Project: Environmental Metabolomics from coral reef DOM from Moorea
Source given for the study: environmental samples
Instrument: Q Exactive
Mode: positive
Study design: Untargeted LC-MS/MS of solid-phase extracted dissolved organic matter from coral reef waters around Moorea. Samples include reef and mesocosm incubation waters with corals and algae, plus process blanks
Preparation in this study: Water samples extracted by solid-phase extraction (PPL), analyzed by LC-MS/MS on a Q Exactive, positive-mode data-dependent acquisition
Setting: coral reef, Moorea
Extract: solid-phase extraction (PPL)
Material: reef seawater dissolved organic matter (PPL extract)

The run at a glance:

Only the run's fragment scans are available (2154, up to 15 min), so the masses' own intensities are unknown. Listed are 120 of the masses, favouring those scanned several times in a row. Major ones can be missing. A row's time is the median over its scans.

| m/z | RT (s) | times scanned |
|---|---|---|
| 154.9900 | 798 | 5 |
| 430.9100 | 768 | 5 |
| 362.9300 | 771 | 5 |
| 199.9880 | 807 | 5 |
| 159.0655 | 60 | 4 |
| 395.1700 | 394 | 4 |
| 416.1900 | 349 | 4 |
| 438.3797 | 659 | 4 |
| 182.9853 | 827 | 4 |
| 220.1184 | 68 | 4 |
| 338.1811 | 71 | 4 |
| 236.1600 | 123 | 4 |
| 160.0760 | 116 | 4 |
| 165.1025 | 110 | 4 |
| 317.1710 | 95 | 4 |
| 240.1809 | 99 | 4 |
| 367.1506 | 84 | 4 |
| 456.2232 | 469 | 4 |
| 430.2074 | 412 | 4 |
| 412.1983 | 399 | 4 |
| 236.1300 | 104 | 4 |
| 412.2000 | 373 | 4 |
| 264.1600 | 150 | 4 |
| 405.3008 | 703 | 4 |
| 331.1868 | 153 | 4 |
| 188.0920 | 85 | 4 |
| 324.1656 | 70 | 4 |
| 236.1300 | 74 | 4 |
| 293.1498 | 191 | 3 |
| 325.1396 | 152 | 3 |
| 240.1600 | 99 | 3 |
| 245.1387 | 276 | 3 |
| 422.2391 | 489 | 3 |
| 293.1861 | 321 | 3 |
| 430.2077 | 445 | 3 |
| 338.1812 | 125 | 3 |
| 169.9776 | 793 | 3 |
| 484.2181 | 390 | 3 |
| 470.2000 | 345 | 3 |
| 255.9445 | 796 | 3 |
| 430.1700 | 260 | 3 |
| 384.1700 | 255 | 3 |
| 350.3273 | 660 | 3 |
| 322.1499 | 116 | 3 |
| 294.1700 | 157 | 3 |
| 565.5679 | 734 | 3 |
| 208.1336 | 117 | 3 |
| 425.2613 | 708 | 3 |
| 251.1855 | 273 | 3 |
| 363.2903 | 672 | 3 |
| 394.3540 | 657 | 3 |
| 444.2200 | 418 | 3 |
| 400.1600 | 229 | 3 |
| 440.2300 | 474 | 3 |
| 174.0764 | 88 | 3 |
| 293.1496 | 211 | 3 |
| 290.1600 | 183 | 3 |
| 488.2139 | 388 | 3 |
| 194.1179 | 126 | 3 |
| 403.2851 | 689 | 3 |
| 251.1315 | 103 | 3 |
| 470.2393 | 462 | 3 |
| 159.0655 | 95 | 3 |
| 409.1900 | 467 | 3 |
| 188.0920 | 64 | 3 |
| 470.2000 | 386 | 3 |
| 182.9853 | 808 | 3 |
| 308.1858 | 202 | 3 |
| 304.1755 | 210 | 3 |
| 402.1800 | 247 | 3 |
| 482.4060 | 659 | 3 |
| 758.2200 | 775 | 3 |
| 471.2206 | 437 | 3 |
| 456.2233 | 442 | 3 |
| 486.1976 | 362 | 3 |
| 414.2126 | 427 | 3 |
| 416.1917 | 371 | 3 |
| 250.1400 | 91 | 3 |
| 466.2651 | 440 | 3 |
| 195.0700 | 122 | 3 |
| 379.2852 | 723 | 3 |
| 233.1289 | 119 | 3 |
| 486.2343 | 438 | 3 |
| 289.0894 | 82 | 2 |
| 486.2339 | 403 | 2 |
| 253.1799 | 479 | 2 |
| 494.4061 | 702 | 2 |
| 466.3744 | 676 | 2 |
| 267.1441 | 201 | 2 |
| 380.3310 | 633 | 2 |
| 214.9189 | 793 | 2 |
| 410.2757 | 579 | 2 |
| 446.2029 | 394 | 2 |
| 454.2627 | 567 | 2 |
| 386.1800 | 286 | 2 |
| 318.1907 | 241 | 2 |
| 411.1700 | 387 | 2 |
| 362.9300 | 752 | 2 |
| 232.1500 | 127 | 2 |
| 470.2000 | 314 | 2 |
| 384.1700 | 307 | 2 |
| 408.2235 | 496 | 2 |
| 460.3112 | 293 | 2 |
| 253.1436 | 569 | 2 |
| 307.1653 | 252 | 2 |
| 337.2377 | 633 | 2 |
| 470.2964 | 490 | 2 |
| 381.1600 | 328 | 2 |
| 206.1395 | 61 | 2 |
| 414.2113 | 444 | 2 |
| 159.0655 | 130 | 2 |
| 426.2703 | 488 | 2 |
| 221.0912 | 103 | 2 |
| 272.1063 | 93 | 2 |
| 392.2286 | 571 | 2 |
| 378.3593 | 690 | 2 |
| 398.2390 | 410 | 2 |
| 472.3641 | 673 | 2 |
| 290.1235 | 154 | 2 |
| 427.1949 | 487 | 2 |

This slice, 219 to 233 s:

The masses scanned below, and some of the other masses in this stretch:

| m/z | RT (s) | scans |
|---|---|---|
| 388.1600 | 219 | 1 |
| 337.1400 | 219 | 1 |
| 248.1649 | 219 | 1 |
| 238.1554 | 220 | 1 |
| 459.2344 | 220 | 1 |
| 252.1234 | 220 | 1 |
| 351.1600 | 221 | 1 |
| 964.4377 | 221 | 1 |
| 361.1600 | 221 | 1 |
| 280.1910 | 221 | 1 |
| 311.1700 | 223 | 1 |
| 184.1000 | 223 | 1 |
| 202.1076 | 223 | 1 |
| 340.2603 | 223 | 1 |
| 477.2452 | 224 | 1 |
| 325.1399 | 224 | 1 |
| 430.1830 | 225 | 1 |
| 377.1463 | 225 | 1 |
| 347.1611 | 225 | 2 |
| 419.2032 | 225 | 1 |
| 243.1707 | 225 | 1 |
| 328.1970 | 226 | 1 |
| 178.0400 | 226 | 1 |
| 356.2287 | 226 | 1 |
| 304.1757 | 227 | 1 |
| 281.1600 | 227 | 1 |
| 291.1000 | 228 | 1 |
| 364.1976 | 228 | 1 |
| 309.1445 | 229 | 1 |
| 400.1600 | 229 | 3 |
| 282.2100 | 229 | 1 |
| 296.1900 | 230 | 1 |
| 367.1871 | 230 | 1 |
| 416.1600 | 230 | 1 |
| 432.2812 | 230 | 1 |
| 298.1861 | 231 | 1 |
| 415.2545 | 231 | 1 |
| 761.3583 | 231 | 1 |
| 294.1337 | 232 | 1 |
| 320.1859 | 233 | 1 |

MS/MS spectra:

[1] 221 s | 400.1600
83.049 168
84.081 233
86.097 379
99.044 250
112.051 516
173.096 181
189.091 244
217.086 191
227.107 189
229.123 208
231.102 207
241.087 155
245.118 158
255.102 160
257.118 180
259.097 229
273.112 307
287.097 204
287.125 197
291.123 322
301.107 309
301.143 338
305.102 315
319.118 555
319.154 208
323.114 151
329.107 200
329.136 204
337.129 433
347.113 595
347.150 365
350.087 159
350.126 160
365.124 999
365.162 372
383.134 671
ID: The ion is C18H26NO9+.
Peak formulas, by exact mass:
  383.134: C18H23O9+ (loss of NH3)
  365.124: C18H21O8+ (loss of H2O + NH3)
  347.113: C18H19O7+ (loss of 2 H2O + NH3)
  337.129: C17H21O7+ (loss of CH5NO2)
  319.118: C17H19O6+
  305.102: C16H17O6+
  301.107: C17H17O5+
  291.123: C16H19O5+
  273.112: C16H17O4+
  259.097: C15H15O4+
  257.118: C16H17O3+
  255.102: C16H15O3+
  245.118: C15H17O3+
  241.087: C15H13O3+
  231.102: C14H15O3+
  229.123: C15H17O2+
  227.107: C15H15O2+
  217.086: C13H13O3+
  189.091: C12H13O2+
  173.096: C12H13O+
  99.044: C5H7O2+
  83.049: C5H7O+

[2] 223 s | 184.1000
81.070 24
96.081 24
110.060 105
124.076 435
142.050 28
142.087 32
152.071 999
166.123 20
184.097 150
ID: Likely formula C9H13NO3 ([M+H]+, ion C9H14NO3+).
Peak formulas, by exact mass:
  184.097: precursor
  152.071: C8H10NO2+ (loss of CH4O)
  124.076: C7H10NO+ (loss of C2H4O2)
  110.060: C6H8NO+ (loss of C3H6O2)
Structure candidates for C9H13NO3 [M+H]+, most likely first:
  Ginkgotoxin, COCc1c(CO)cnc(C)c1O: 15%
  methyl 3-(1-methyl-5-oxo-2H-pyrrol-4-yl)propanoate, COC(=O)CCC1=CCN(C)C1=O: 6%
  3-hydroxy-2-(methoxymethyl)-1,6-dimethylpyridin-4-one, COCc1c(O)c(=O)cc(C)n1C: 5%
  3-acetyl-5-methoxy-4,5-dimethyl-1H-pyrrol-2-one, COC1(C)NC(=O)C(C(C)=O)=C1C: 3%
  COC(=O)C1CC2NC1CCC2=O: 3%
  not listed: 68%

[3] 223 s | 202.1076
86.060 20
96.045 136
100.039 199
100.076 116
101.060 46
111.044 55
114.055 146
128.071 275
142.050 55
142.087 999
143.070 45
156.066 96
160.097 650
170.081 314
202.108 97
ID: The ion is C9H16NO4+.
Peak formulas, by exact mass:
  202.108: precursor
  170.081: C8H12NO3+ (loss of CH4O)
  160.097: C7H14NO3+ (loss of C2H2O)
  156.066: C7H10NO3+ (loss of C2H6O)
  143.070: C7H11O3+ (loss of C2H5NO)
  142.087: C7H12NO2+ (loss of C2H4O2)
  142.050: C6H8NO3+ (loss of C3H8O)
  128.071: C6H10NO2+ (loss of C3H6O2)
  114.055: C5H8NO2+ (loss of C4H8O2)
  111.044: C6H7O2+ (loss of C3H9NO2)
  101.060: C5H9O2+
  100.076: C5H10NO+
  100.039: C4H6NO2+
  96.045: C5H6NO+

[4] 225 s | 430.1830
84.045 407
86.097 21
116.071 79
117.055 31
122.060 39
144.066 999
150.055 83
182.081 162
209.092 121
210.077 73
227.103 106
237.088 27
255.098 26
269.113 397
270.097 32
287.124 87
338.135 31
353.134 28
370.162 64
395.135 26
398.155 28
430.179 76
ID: Best ion formula, uncertain: C18H28N3O9+.
Peak formulas, by exact mass:
  430.179: precursor
  370.162: C16H24N3O7+ (loss of C2H4O2)
  287.124: C12H19N2O6+
  269.113: C12H17N2O5+
  227.103: C10H15N2O4+
  210.077: C10H12NO4+
  209.092: C10H13N2O3+
  182.081: C9H12NO3+
  150.055: C8H8NO2+
  144.066: C6H10NO3+
  116.071: C5H10NO2+
  84.045: C4H6NO+

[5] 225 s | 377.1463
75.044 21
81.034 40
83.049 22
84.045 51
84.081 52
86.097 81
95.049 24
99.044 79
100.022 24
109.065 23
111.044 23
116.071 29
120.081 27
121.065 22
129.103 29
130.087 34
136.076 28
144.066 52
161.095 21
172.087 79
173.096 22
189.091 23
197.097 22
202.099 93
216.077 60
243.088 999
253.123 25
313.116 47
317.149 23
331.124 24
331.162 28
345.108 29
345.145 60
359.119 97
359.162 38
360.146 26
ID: By mass alone: 172.087 C10H10N3+, 144.066 C6H10NO3+, 99.044 C5H7O2+, 86.097 C5H12N+, 84.081 C5H10N+, 84.045 C4H6NO+. Candidate ion formulas, none certain: C17H21N4O6+, score 0.38. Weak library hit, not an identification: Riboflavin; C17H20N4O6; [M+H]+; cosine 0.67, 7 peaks.

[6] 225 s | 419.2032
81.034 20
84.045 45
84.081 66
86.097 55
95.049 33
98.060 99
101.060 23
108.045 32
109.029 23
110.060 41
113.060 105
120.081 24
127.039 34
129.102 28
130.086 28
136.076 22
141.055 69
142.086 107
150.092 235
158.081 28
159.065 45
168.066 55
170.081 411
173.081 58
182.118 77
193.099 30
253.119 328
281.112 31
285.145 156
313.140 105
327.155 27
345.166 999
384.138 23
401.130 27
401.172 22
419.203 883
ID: Best ion formula, uncertain: C18H31N2O9+. This ion alone may not settle the call.
Peak formulas, by exact mass:
  419.203: precursor
  345.166: C15H25N2O7+ (loss of C3H6O2)
  313.140: C14H21N2O6+
  285.145: C13H21N2O5+
  253.119: C12H17N2O4+
  182.118: C10H16NO2+
  173.081: C8H13O4+
  170.081: C8H12NO3+
  168.066: C8H10NO3+
  159.065: C7H11O4+
  150.092: C9H12NO+
  142.086: C7H12NO2+
  141.055: C7H9O3+
  113.060: C6H9O2+
  110.060: C6H8NO+
  98.060: C5H8NO+
  86.097: C5H12N+
  84.081: C5H10N+
  84.045: C4H6NO+

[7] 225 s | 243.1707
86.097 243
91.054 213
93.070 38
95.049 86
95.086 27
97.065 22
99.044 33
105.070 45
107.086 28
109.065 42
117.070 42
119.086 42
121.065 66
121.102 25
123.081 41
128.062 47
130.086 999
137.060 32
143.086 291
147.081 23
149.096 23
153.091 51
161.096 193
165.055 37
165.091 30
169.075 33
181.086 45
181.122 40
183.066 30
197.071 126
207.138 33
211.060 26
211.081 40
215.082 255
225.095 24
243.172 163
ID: Likely formula C12H22N2O3 ([M+H]+, ion C12H23N2O3+). A better scan would help confirm this.
Peak formulas, by exact mass:
  243.172: precursor
  181.122: C11H17O2+ (loss of CH6N2O)
  161.096: C11H13O+
  153.091: C9H13O2+ (loss of C3H10N2O)
  143.086: C11H11+
  130.086: C6H12NO2+
  123.081: C8H11O+
  121.065: C8H9O+
  119.086: C9H11+
  117.070: C9H9+
  109.065: C7H9O+
  105.070: C8H9+
  95.049: C6H7O+
  91.054: C7H7+
  86.097: C5H12N+

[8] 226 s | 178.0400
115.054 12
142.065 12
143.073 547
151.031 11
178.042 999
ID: Likely formula C10H8ClN ([M+H]+, ion C10H9ClN+).
Peak formulas, by exact mass:
  178.042: precursor
  143.073: C10H9N+•
Structure candidates for C10H8ClN [M+H]+, most likely first:
  5-chloro-3-ethenyl-1H-indole, C=Cc1c[nH]c2ccc(Cl)cc12: 12%
  4-chloro-2-phenyl-1H-pyrrole, Clc1c[nH]c(-c2ccccc2)c1: 11%
  not listed: 77%

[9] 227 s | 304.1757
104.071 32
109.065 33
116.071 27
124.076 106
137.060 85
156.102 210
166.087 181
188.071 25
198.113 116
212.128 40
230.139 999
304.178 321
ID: The ion is C14H26NO6+.
Peak formulas, by exact mass:
  304.178: precursor
  230.139: C11H20NO4+ (loss of C3H6O2)
  212.128: C11H18NO3+ (loss of C3H8O3)
  198.113: C10H16NO3+
  166.087: C9H12NO2+
  156.102: C8H14NO2+
  137.060: C8H9O2+
  124.076: C7H10NO+

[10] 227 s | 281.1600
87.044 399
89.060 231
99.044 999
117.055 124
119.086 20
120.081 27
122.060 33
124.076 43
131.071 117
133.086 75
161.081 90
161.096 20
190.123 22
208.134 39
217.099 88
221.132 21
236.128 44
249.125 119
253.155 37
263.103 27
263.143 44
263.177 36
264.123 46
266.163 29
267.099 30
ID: Likely formula C12H24O7 ([M+H]+, ion C12H25O7+).
Peak formulas, by exact mass:
  161.081: C7H13O4+
  133.086: C6H13O3+
  131.071: C6H11O3+
  117.055: C5H9O3+
  99.044: C5H7O2+
  89.060: C4H9O2+
  87.044: C4H7O2+

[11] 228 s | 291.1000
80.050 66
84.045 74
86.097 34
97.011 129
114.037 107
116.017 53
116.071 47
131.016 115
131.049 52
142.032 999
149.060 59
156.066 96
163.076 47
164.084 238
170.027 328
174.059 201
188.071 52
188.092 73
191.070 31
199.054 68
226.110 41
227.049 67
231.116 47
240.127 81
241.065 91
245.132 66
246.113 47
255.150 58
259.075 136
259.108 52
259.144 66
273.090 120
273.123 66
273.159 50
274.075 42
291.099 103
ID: The ion is C11H19N2O5S+. Class: Carboxylic acids and derivatives.
Peak formulas, by exact mass:
  291.099: precursor
  274.075: C11H16NO5S+ (loss of NH3)
  273.090: C11H17N2O4S+ (loss of H2O)
  259.075: C10H15N2O4S+ (loss of CH4O)
  241.065: C10H13N2O3S+
  227.049: C9H11N2O3S+
  199.054: C8H11N2O2S+ (loss of C3H8O3)
  188.092: C8H14NO4+
  188.071: C11H10NO2+
  174.059: C7H12NO2S+
  170.027: C7H8NO2S+
  164.084: C10H12O2+•
  163.076: C10H11O2+
  156.066: C7H10NO3+
  149.060: C9H9O2+
  142.032: C6H8NOS+
  131.049: C9H7O+
  131.016: C5H7O2S+
  116.071: C5H10NO2+
  116.017: C4H6NOS+
  114.037: C5H8NS+
  97.011: C5H5S+
  84.045: C4H6NO+
  80.050: C5H6N+

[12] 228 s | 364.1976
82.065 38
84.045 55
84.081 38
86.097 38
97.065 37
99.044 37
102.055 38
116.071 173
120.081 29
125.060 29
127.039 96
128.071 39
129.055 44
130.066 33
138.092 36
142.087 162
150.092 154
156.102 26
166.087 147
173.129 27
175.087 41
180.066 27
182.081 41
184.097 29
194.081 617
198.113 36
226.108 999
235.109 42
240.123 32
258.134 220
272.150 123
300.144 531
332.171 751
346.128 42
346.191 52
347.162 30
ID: Precursor loses CH4O to 332.171. By mass alone: 150.092 C9H12NO+, 142.087 C7H12NO2+, 127.039 C6H7O3+, 116.071 C5H10NO2+, 84.045 C4H6NO+. Candidate ion formulas, none certain: C16H30NO8+, score 0.30. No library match.

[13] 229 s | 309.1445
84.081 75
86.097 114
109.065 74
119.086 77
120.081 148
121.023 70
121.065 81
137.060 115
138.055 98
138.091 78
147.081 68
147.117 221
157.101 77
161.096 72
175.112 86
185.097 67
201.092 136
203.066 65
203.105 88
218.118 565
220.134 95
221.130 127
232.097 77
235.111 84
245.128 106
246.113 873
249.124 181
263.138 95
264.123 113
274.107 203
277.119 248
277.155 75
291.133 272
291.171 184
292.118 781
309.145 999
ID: The ion is C15H21N2O5+.
Peak formulas, by exact mass:
  309.145: precursor
  292.118: C15H18NO5+ (loss of NH3)
  277.119: C14H17N2O4+ (loss of CH4O)
  274.107: C15H16NO4+ (loss of H2O + NH3)
  264.123: C14H18NO4+ (loss of CH3NO)
  249.124: C13H17N2O3+ (loss of C2H4O2)
  246.113: C14H16NO3+ (loss of CH5NO2)
  232.097: C13H14NO3+ (loss of C2H7NO2)
  221.130: C12H17N2O2+ (loss of C3H4O3)
  220.134: C13H18NO2+ (loss of C2H3NO3)
  218.118: C13H16NO2+ (loss of C2H5NO3)
  203.066: C7H11N2O5+
  201.092: C13H13O2+
  185.097: C13H13O+
  175.112: C12H15O+
  161.096: C11H13O+
  157.101: C12H13+
  147.117: C11H15+
  147.081: C10H11O+
  138.091: C8H12NO+
  138.055: C7H8NO2+
  137.060: C8H9O2+
  121.065: C8H9O+
  120.081: C8H10N+
  119.086: C9H11+
  109.065: C7H9O+
  86.097: C5H12N+
  84.081: C5H10N+

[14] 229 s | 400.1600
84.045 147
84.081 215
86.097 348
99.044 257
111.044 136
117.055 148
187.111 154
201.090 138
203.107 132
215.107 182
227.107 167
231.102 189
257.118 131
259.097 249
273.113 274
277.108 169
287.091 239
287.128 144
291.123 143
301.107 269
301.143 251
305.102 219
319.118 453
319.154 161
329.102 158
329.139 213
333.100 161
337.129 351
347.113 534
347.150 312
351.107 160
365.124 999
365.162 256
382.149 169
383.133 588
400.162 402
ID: The ion is C18H26NO9+.
Peak formulas, by exact mass:
  400.162: precursor
  365.124: C18H21O8+ (loss of H2O + NH3)
  347.113: C18H19O7+ (loss of 2 H2O + NH3)
  337.129: C17H21O7+ (loss of CH5NO2)
  329.102: C18H17O6+
  319.118: C17H19O6+
  305.102: C16H17O6+
  301.107: C17H17O5+
  291.123: C16H19O5+
  287.128: C17H19O4+
  287.091: C16H15O5+
  277.108: C15H17O5+
  273.113: C16H17O4+
  259.097: C15H15O4+
  257.118: C16H17O3+
  231.102: C14H15O3+
  227.107: C15H15O2+
  215.107: C14H15O2+
  203.107: C13H15O2+
  201.090: C13H13O2+
  187.111: C13H15O+
  117.055: C5H9O3+
  111.044: C6H7O2+
  99.044: C5H7O2+

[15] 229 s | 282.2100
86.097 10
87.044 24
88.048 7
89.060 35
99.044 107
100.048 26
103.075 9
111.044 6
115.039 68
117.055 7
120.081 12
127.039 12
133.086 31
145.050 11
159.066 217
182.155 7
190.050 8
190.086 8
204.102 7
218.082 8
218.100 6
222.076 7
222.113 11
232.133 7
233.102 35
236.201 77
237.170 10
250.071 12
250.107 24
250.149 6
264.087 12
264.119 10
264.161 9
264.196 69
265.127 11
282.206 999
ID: No formula scored well. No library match.

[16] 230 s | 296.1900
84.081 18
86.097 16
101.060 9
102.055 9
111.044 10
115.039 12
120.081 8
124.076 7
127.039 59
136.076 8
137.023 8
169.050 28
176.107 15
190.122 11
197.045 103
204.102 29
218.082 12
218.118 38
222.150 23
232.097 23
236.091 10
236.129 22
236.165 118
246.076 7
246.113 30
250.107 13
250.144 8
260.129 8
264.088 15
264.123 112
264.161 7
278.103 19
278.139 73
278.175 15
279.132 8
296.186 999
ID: By mass alone: 120.081 C8H10N+, 86.097 C5H12N+, 84.081 C5H10N+. No formula scored well. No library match.

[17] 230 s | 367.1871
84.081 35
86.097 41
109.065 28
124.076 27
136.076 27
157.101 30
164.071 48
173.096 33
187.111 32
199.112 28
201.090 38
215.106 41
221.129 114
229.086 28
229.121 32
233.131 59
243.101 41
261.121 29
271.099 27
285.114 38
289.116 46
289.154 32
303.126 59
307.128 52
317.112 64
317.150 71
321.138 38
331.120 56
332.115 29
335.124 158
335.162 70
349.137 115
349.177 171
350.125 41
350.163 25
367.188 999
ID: Best ion formula, uncertain: C18H27N2O6+. A better scan would help confirm this.

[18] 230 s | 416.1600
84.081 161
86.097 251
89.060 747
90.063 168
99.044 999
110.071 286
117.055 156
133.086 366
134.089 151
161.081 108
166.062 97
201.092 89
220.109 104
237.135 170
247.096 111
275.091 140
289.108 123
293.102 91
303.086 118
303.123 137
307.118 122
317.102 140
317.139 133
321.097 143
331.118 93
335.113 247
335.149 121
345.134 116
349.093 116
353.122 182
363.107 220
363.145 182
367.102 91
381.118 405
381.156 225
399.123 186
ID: By mass alone: 161.081 C7H13O4+, 133.086 C6H13O3+, 117.055 C5H9O3+, 110.071 C5H8N3+, 99.044 C5H7O2+, 89.060 C4H9O2+, 86.097 C5H12N+, 84.081 C5H10N+. No formula scored well. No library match.

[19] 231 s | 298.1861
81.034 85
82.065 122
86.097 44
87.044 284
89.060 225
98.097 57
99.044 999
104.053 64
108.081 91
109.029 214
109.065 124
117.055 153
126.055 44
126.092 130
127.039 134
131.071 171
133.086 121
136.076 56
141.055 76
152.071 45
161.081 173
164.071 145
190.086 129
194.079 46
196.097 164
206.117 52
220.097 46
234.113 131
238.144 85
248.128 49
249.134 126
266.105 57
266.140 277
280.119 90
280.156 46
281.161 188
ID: Comes out with scan 10, and together they fit one molecule, C12H24O7, as [M+H]+ there and [M+NH4]+ here. The ion is then C12H28NO7+.
Peak formulas, by exact mass:
  249.134: C11H21O6+
  196.097: C10H14NO3+
  161.081: C7H13O4+
  152.071: C8H10NO2+
  141.055: C7H9O3+
  133.086: C6H13O3+
  131.071: C6H11O3+
  127.039: C6H7O3+
  117.055: C5H9O3+
  109.065: C7H9O+
  109.029: C6H5O2+
  99.044: C5H7O2+
  89.060: C4H9O2+
  87.044: C4H7O2+
  81.034: C5H5O+

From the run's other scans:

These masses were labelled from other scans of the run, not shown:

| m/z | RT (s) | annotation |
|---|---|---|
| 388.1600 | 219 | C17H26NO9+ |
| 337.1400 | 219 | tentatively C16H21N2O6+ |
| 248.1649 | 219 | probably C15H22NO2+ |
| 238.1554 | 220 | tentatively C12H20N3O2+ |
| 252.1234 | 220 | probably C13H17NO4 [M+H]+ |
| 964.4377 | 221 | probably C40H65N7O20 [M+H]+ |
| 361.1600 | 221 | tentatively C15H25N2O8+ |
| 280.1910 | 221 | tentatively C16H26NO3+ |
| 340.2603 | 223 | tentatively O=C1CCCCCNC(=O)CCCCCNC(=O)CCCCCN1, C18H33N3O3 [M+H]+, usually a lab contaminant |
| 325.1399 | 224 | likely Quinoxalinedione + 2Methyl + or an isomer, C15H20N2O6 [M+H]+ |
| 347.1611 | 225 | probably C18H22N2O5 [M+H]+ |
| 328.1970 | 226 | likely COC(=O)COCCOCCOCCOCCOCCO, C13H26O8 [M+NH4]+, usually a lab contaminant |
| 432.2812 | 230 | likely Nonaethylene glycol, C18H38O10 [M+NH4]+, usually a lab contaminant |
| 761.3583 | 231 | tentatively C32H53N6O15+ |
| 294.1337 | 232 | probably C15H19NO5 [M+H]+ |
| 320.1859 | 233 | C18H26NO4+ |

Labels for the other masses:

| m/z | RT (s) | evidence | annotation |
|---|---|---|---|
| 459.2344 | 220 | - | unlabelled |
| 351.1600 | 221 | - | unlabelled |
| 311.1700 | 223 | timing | probably [M+H]+ of the molecule that gives 328.1970 (likely COC(=O)COCCOCCOCCOCCOCCO), usually a lab contaminant |
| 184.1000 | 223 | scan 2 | probably C9H13NO3 [M+H]+ |
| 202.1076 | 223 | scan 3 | C9H16NO4+ |
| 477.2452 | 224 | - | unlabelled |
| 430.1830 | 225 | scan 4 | tentatively C18H28N3O9+ |
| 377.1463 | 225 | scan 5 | unlabelled |
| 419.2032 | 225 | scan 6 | tentatively C18H31N2O9+ |
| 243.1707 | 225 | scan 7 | probably C12H22N2O3 [M+H]+ |
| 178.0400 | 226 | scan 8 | probably C10H8ClN [M+H]+ |
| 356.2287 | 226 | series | probably a PEG-type polymer or detergent, one of a series 44.026 Da apart in neutral mass |
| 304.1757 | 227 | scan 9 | C14H26NO6+ |
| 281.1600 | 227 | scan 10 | probably C12H24O7 [M+H]+ |
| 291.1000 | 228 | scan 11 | C11H19N2O5S+ |
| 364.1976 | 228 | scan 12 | unlabelled |
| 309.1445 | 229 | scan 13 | C15H21N2O5+ |
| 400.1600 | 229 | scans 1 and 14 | C18H26NO9+ |
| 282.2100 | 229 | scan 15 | unlabelled |
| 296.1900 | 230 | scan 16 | unlabelled |
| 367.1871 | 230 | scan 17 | tentatively C18H27N2O6+ |
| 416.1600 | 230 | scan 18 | unlabelled |
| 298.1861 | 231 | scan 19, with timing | probably [M+NH4]+ of the molecule that gives 281.1600 (C12H24O7) |
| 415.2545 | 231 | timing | probably [M+H]+ of the molecule that gives 432.2812 (likely Nonaethylene glycol), usually a lab contaminant |

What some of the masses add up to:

- At 226 s, 2 masses probably come from one molecule, likely COC(=O)COCCOCCOCCOCCOCCO (C13H26O8), usually a lab contaminant: 328.1970 [M+NH4]+ and 311.1700 [M+H]+.
- At 227 s, 2 masses probably come from one molecule, C12H24O7: 281.1600 [M+H]+ and 298.1861 [M+NH4]+.
- At 230 s, 2 masses probably come from one molecule, likely Nonaethylene glycol (C18H38O10), usually a lab contaminant: 432.2812 [M+NH4]+ and 415.2545 [M+H]+.